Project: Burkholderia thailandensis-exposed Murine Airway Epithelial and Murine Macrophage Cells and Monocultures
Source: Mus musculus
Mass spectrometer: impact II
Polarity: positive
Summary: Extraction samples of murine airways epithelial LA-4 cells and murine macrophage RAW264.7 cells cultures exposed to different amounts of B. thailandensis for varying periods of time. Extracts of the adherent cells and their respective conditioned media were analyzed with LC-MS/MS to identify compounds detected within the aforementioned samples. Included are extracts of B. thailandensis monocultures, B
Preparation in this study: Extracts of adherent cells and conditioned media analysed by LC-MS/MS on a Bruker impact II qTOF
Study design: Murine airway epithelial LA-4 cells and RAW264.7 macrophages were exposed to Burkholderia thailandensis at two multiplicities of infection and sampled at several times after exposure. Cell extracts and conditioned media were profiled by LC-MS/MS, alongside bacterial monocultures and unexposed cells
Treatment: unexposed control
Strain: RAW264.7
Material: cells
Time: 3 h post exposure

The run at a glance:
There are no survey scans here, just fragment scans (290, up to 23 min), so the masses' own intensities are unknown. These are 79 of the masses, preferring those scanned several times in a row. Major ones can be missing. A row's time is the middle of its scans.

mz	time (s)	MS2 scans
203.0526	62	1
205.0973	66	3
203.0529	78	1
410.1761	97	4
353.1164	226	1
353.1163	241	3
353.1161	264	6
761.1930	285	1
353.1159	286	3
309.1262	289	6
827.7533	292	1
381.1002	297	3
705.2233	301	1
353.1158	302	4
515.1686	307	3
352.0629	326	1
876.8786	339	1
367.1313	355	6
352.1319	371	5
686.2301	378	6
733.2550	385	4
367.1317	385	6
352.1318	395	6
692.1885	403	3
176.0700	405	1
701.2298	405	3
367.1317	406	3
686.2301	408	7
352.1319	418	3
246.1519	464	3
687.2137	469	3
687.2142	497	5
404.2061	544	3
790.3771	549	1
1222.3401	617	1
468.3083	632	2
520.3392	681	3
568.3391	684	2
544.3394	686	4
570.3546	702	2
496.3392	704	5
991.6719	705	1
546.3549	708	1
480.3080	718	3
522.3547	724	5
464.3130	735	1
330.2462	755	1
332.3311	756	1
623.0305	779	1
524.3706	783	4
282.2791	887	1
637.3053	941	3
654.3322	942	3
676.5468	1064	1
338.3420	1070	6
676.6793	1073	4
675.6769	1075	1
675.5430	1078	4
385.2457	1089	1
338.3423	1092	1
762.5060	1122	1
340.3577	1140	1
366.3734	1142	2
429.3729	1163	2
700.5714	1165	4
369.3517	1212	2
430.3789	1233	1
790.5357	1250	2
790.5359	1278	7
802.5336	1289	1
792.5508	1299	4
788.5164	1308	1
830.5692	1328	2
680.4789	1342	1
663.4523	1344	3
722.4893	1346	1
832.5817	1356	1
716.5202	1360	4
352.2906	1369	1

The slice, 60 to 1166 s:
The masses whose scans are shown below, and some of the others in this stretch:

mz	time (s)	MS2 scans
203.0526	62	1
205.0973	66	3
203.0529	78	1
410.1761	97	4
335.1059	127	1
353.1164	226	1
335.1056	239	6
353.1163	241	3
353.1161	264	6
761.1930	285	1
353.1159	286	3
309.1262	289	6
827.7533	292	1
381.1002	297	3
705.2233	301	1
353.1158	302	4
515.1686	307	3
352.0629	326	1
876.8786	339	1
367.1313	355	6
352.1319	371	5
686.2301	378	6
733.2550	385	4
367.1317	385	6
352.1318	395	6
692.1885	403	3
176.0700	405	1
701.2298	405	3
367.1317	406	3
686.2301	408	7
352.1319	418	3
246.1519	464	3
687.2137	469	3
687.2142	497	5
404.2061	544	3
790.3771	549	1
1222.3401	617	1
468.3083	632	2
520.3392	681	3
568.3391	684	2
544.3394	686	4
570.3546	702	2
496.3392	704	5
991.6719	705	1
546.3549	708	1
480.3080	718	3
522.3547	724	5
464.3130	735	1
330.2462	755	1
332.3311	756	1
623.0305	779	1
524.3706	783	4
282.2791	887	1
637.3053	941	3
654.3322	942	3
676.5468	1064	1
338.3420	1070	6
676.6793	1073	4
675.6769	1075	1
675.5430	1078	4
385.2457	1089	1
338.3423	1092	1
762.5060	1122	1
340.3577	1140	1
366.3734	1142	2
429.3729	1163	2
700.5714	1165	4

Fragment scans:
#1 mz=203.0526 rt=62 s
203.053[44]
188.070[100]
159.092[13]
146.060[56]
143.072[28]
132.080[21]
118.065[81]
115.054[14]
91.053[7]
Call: Reads as calcium adduct ion (CaC6H15N2OS+). Confidence 0.57.

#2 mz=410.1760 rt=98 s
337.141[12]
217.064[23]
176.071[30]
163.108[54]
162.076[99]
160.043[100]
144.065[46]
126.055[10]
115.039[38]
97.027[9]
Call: Reads as magnesium adduct ion (MgC17H31O8Na+). Confidence 0.53.

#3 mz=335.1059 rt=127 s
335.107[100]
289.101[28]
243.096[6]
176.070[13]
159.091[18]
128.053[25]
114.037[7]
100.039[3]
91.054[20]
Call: Fragments with one fitting formula: 100.039 C4H6NO2+, 91.054 C7H7+. Commonly read as 91.054 (benzyl or tropylium), though other structures fit.

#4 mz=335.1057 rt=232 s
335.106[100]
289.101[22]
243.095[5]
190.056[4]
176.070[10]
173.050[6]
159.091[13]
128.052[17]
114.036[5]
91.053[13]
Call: Fragments with one fitting formula: 91.053 C7H7+. Commonly read as 91.053 (benzyl or tropylium), though other structures fit.

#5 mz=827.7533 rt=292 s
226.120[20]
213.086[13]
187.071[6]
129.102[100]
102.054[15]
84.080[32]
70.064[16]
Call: Fragments with one fitting formula: 129.102 C6H13N2O+, 102.054 C4H8NO2+.

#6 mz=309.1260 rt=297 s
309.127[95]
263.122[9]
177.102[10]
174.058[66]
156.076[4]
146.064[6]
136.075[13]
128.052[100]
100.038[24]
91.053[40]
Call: Fragments with one fitting formula: 136.075 C8H10NO+, 100.038 C4H6NO2+, 91.053 C7H7+. Commonly read as 91.053 (benzyl or tropylium), though other structures fit.

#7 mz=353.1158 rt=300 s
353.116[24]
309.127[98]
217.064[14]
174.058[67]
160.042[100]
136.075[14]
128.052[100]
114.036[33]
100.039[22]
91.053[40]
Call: Likely Benzylpenicilloic acid, CC1(C)SC(C(NC(=O)Cc2ccccc2)C(=O)O)NC1C(=O)O (C16H20N2O5S, [M+H]+). Confidence 0.70.
Fragment ions: 91.053: C7H7+ benzyl/tropylium; 100.039: C4H6NO2+; 114.036: C5H8NS+; 128.052: C6H10NS+; 136.075: C8H10NO+; 160.042: C6H10NO2S+; 174.058: C7H12NO2S+; 353.116: precursor
Structure candidates for C16H20N2O5S [M+H]+, most likely first: 0.70 Benzylpenicilloic acid, CC1(C)SC(C(NC(=O)Cc2ccccc2)C(=O)O)NC1C(=O)O; 0.07 CC1(C)C(C(=O)O)N2C(=O)C(NC(=O)Cc3ccccc3)C2[SH]1O; 0.23 not listed

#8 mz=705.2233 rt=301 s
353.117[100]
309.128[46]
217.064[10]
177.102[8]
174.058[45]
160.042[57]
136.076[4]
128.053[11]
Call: Appears at about the same time as scan 7, and together they fit one molecule, C16H20N2O5S, as [M+H]+ there and [2M+H]+ here. That would make the ion C32H41N4O10S2+.
Fragment ions: 128.053: C6H10NS+; 160.042: C6H10NO2S+; 177.102: C10H13N2O+

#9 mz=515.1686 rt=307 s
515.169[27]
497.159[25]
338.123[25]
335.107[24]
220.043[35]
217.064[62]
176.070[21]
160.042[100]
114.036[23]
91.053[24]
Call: Fragments with one fitting formula: 91.053 C7H7+. Commonly read as 91.053 (benzyl or tropylium), though other structures fit.

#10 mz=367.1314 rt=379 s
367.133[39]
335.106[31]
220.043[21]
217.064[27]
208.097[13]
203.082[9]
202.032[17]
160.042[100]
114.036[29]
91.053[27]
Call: Likely COC(=O)C(NC(=O)Cc1ccccc1)C1NC(C(=O)O)C(C)(C)S1 (C17H22N2O5S, [M+H]+). Confidence 0.70.
Fragment ions: 91.053: C7H7+ benzyl/tropylium; 114.036: C5H8NS+; 160.042: C6H10NO2S+; 217.064: C16H9O+; 367.133: precursor
Structure candidates for C17H22N2O5S [M+H]+, most likely first: 0.70 COC(=O)C(NC(=O)Cc1ccccc1)C1NC(C(=O)O)C(C)(C)S1; 0.30 not listed

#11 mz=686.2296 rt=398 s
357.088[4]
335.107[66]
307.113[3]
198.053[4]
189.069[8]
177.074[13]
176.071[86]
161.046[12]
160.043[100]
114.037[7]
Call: Ion formula C32H40N5O8S2+; adduct and structure open. This ion alone may not settle the call. Confidence 0.91.
Fragment ions: 114.037: C5H8NS+; 189.069: C15H9+

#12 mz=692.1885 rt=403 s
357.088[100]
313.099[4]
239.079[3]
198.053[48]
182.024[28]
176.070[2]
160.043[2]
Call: Tentative composition C32H36N4NaO8S2+. The selected precursor is its M+1 isotope peak. Confidence 0.67.

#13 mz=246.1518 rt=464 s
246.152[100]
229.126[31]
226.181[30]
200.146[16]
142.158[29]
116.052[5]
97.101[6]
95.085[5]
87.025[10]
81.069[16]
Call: Ion formula C12H24NO2S+; adduct and structure open. Confidence 0.94.
Fragment ions: 81.069: C6H9+; 87.025: C4H7S+; 95.085: C7H11+; 97.101: C7H13+; 116.052: C5H10NS+; 142.158: C9H20N+; 200.146: C11H22NS+ (CH2O2 lost); 246.152: precursor

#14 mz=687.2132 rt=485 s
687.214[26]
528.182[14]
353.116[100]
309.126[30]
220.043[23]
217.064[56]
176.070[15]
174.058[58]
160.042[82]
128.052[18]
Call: [M+H]+ of C32H38N4O9S2; a weak lead is CC1(C)SC(C(NC(=O)Cc2ccccc2)C(=O)N2C(C(NC(=O)Cc3ccccc3)C(=O)O)SC(C)(C)C2C(=O)O)NC1C(=O)O or something close to it. Confidence 0.51.
Fragment ions: 128.052: C6H10NS+; 160.042: C6H10NO2S+; 174.058: C7H12NO2S+; 176.070: C10H10NO2+; 217.064: C16H9O+; 220.043: C7H10NO7+; 353.116: C24H17O3+; 687.214: precursor

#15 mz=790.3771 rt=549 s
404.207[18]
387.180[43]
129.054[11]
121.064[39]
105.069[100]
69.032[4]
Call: Fragments with one fitting formula: 129.054 C6H9O3+, 121.064 C8H9O+, 105.069 C8H9+.

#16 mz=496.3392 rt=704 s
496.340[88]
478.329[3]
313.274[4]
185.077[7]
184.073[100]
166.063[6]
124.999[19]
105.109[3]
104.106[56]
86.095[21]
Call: Lipid: LPC 16:0 (C24H50NO7P, [M+H]+).
Fragment ions: 86.095: C5H12N+; 104.106: C5H14NO+; 124.999: C2H6O4P+; 166.063: C5H13NO3P+; 496.340: precursor

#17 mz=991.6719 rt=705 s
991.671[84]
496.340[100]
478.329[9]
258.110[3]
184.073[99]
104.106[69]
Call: Elutes with scan 16, and the two masses fit one molecule, C24H50NO7P, as [M+H]+ there and [2M+H]+ here. The ion is then C48H101N2O14P2+.
Fragment ions: 104.106: C5H14NO+; 184.073: C5H15NO4P+; 478.329: C31H44NO3+; 496.340: C31H46NO4+; 991.671: precursor

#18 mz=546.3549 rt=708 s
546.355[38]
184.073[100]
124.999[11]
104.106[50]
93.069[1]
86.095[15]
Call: Lipid: LPC 20:3 (C28H52NO7P, [M+H]+).
Fragment ions: 86.095: C5H12N+; 104.106: C5H14NO+; 124.999: C2H6O4P+; 546.355: precursor

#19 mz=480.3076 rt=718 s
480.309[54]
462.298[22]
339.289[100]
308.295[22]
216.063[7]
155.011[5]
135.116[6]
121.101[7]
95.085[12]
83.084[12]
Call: [M+H]+ of LPE 18:1, C23H46NO7P (rule-based lipid annotation). Double-bond position and branching are not determined.
Fragment ions: 83.084: C6H11+; 95.085: C7H11+; 121.101: C9H13+; 135.116: C10H15+; 480.309: precursor

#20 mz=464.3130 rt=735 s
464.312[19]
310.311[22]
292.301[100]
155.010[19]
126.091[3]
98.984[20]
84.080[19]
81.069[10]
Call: Ion formula C23H47NO6P+; adduct and structure open. This scan alone may not settle the call.

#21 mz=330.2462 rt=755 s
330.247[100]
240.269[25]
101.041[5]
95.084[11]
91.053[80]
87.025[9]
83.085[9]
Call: Fragments with one fitting formula: 95.084 C7H11+, 91.053 C7H7+, 83.085 C6H11+. Commonly read as 91.053 (benzyl or tropylium), though other structures fit.

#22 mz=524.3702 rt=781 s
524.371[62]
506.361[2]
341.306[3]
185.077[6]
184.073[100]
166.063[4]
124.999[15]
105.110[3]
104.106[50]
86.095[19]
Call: Fragments are those of a lysophosphatidylcholine. Mass fits LPC 18:0, C26H54NO7P, as [M+H]+.
Fragment ions: 86.095: C5H12N+; 104.106: C5H14NO+; 124.999: C2H6O4P+; 166.063: C5H13NO3P+; 524.371: precursor

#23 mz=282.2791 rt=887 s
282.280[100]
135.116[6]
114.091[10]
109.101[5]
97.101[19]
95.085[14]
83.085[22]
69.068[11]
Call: Ranked ion formulas (unconfirmed): C18H36NO+, score 0.87. If right, neutral C18H35NO, [M+H]+. Under C18H36NO+: peaks explained: 135.116 C10H15+, 114.091 C6H12NO+, 109.101 C8H13+, 97.101 C7H13+, 95.085 C7H11+, 83.085 C6H11+. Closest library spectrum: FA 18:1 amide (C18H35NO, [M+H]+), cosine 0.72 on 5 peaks; too weak to name it.

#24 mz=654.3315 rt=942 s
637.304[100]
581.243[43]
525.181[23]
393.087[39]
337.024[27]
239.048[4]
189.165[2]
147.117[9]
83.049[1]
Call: Tentative composition C33H54NO8P2+.

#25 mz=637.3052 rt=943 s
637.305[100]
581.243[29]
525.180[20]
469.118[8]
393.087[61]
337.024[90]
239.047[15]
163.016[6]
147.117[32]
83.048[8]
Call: Tentative composition C33H51O8P2+. This scan alone may not settle the call.

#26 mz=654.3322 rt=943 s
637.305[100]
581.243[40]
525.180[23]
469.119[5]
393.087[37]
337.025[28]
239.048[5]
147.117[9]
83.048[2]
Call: Tentative composition C33H54NO8P2+. This scan alone may not settle the call.

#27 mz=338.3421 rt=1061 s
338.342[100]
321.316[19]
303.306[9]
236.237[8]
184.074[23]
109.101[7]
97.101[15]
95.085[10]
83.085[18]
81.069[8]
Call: Fragments with one fitting formula: 109.101 C8H13+, 97.101 C7H13+, 95.085 C7H11+, 83.085 C6H11+, 81.069 C6H9+.

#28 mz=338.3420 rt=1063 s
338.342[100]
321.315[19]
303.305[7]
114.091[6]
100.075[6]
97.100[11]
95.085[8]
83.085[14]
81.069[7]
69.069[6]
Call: Fragments with one fitting formula: 114.091 C6H12NO+, 100.075 C5H10NO+, 97.100 C7H13+, 95.085 C7H11+, 83.085 C6H11+, 81.069 C6H9+.

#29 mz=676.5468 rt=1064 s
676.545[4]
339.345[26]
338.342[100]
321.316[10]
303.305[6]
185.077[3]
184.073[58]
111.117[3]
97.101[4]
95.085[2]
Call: Ion formula C37H76N2O6P+; adduct and structure open. The selected precursor is its M+1 isotope peak.

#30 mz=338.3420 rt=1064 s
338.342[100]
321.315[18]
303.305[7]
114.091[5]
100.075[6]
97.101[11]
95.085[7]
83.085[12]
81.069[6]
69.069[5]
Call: Fragments with one fitting formula: 114.091 C6H12NO+, 100.075 C5H10NO+, 97.101 C7H13+, 95.085 C7H11+, 83.085 C6H11+, 81.069 C6H9+.

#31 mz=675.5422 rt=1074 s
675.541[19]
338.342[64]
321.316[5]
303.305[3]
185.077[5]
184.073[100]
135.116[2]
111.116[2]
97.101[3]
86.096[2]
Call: Lipid: SM 32:1;O2 (C37H75N2O6P, [M+H]+). Only the total of carbons and double bonds is known.

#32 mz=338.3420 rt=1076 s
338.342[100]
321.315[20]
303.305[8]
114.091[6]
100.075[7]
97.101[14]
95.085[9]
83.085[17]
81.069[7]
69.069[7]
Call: Fragments with one fitting formula: 114.091 C6H12NO+, 100.075 C5H10NO+, 97.101 C7H13+, 95.085 C7H11+, 83.085 C6H11+, 81.069 C6H9+.

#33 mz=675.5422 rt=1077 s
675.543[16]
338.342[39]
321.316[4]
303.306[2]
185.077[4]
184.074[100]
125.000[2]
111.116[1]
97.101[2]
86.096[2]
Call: [M+H]+ of SM 32:1;O2, C37H75N2O6P (rule-based lipid annotation).

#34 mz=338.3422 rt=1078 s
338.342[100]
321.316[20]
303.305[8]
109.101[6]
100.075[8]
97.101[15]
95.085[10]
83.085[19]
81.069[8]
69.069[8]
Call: Fragments with one fitting formula: 109.101 C8H13+, 100.075 C5H10NO+, 97.101 C7H13+, 95.085 C7H11+, 83.085 C6H11+, 81.069 C6H9+.

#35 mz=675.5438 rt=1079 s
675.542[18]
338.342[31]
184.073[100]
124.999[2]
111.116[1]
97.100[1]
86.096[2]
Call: [M+H]+ of SM 32:1;O2, C37H75N2O6P (rule-based lipid annotation). Only the total of carbons and double bonds is known.

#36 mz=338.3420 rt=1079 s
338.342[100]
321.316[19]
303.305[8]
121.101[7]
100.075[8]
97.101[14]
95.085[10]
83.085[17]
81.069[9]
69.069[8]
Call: Fragments with one fitting formula: 121.101 C9H13+, 100.075 C5H10NO+, 97.101 C7H13+, 95.085 C7H11+, 83.085 C6H11+, 81.069 C6H9+.

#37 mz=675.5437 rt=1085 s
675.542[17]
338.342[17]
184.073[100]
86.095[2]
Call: Ion formula C37H76N2O6P+; adduct and structure open. This scan alone may not settle the call.

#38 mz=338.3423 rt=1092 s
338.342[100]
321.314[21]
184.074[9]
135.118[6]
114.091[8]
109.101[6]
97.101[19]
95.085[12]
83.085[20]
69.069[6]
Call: Losses from the precursor: NH3 to 321.314. Ranked ion formulas (unconfirmed): C22H44NO+, score 0.81. If right, neutral C22H43NO, [M+H]+. Under C22H44NO+: assigned ions: 321.314 C22H41O+, 114.091 C6H12NO+, 109.101 C8H13+, 97.101 C7H13+, 95.085 C7H11+, 83.085 C6H11+, 69.069 C5H9+. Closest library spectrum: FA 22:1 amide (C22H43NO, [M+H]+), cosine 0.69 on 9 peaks; too weak to name it.

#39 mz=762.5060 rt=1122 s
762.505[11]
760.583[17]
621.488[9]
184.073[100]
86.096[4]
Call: Tentative composition C43H73NO8P+.

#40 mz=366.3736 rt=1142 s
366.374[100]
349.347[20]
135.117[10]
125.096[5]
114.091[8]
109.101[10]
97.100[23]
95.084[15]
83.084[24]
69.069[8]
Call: Fragments with one fitting formula: 125.096 C8H13O+, 114.091 C6H12NO+, 109.101 C8H13+, 97.100 C7H13+.

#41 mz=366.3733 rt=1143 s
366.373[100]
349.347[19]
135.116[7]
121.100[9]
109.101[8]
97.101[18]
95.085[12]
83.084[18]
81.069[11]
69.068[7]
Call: Fragments with one fitting formula: 135.116 C10H15+, 121.100 C9H13+, 109.101 C8H13+, 97.101 C7H13+, 95.085 C7H11+, 83.084 C6H11+, 81.069 C6H9+.

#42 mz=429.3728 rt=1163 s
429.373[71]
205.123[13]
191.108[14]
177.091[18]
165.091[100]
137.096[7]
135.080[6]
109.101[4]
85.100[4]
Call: Fragments with one fitting formula: 137.096 C9H13O+, 135.080 C9H11O+.

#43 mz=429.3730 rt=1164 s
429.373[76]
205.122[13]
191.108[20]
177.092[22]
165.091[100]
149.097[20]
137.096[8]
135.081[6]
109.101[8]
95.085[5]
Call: Fragments with one fitting formula: 137.096 C9H13O+, 109.101 C8H13+, 95.085 C7H11+.

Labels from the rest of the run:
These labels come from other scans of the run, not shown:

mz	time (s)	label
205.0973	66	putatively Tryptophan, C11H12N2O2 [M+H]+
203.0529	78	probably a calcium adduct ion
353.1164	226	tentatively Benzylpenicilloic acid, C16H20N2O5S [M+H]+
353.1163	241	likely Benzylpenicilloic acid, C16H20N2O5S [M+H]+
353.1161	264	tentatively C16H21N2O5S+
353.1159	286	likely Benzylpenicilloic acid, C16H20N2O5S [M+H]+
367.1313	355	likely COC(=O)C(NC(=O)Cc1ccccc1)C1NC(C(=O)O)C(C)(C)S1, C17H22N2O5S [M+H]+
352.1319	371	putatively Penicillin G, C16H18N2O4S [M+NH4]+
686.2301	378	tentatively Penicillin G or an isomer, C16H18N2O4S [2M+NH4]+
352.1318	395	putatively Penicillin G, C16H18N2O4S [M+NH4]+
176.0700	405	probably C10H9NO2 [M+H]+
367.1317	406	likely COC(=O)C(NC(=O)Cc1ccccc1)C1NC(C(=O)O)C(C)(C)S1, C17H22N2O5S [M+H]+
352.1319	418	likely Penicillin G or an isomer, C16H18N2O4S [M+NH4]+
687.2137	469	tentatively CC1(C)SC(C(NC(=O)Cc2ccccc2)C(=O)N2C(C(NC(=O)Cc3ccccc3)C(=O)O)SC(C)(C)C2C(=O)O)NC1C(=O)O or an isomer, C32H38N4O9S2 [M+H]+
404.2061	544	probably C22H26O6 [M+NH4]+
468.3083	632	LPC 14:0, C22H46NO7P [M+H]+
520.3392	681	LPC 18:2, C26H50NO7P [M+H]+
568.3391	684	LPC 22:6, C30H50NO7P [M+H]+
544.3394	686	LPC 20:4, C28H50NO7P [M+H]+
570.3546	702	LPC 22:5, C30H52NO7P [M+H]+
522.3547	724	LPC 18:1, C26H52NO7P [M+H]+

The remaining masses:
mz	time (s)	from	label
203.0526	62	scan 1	probably a calcium adduct ion
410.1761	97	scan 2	probably a magnesium adduct ion
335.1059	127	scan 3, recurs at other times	no label (perhaps background, or a peak's tail)
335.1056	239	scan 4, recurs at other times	no label (perhaps background, or a peak's tail)
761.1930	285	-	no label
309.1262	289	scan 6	no label
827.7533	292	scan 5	no label
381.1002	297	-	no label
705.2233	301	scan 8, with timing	probably [2M+H]+ of the molecule that gives 353.1158 (likely Benzylpenicilloic acid)
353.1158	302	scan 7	likely Benzylpenicilloic acid, C16H20N2O5S [M+H]+
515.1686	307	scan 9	no label
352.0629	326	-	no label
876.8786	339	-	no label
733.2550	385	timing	probably [2M+H]+ of the molecule that gives 367.1317 (C17H22N2O5S)
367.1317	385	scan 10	likely COC(=O)C(NC(=O)Cc1ccccc1)C1NC(C(=O)O)C(C)(C)S1, C17H22N2O5S [M+H]+
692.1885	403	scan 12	perhaps an isotope peak of C32H36N4NaO8S2+
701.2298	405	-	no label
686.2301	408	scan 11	probably C32H40N5O8S2+
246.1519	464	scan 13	C12H24NO2S+
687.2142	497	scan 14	tentatively CC1(C)SC(C(NC(=O)Cc2ccccc2)C(=O)N2C(C(NC(=O)Cc3ccccc3)C(=O)O)SC(C)(C)C2C(=O)O)NC1C(=O)O or an isomer, C32H38N4O9S2 [M+H]+
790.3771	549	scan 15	no label
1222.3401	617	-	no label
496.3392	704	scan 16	LPC 16:0, C24H50NO7P [M+H]+
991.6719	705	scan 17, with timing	probably [2M+H]+ of the molecule that gives 496.3392 (LPC 16:0)
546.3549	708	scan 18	LPC 20:3, C28H52NO7P [M+H]+
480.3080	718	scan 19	LPE 18:1, C23H46NO7P [M+H]+
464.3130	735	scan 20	probably C23H47NO6P+
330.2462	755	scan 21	no label
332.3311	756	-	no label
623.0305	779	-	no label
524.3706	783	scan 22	LPC 18:0, C26H54NO7P [M+H]+
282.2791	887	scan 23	no label
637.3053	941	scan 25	tentatively C33H51O8P2+
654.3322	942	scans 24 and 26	tentatively C33H54NO8P2+
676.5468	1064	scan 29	perhaps an isotope peak of C37H76N2O6P+
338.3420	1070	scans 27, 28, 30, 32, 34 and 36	no label
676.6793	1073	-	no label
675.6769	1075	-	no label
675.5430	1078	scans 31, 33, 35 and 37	SM 32:1;O2, C37H75N2O6P [M+H]+
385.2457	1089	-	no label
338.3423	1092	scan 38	no label
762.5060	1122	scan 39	tentatively C43H73NO8P+
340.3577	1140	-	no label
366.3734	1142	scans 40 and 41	no label
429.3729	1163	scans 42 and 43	no label
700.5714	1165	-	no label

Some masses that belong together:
- At 302 s, 2 masses probably come from one molecule, likely Benzylpenicilloic acid (C16H20N2O5S): 353.1158 [M+H]+ and 705.2233 [2M+H]+.
- At 385 s, 2 masses probably come from one molecule, likely COC(=O)C(NC(=O)Cc1ccccc1)C1NC(C(=O)O)C(C)(C)S1 (C17H22N2O5S): 367.1317 [M+H]+ and 733.2550 [2M+H]+.
- At 704 s, 2 masses probably come from one molecule, LPC 16:0 (C24H50NO7P): 496.3392 [M+H]+ and 991.6719 [2M+H]+.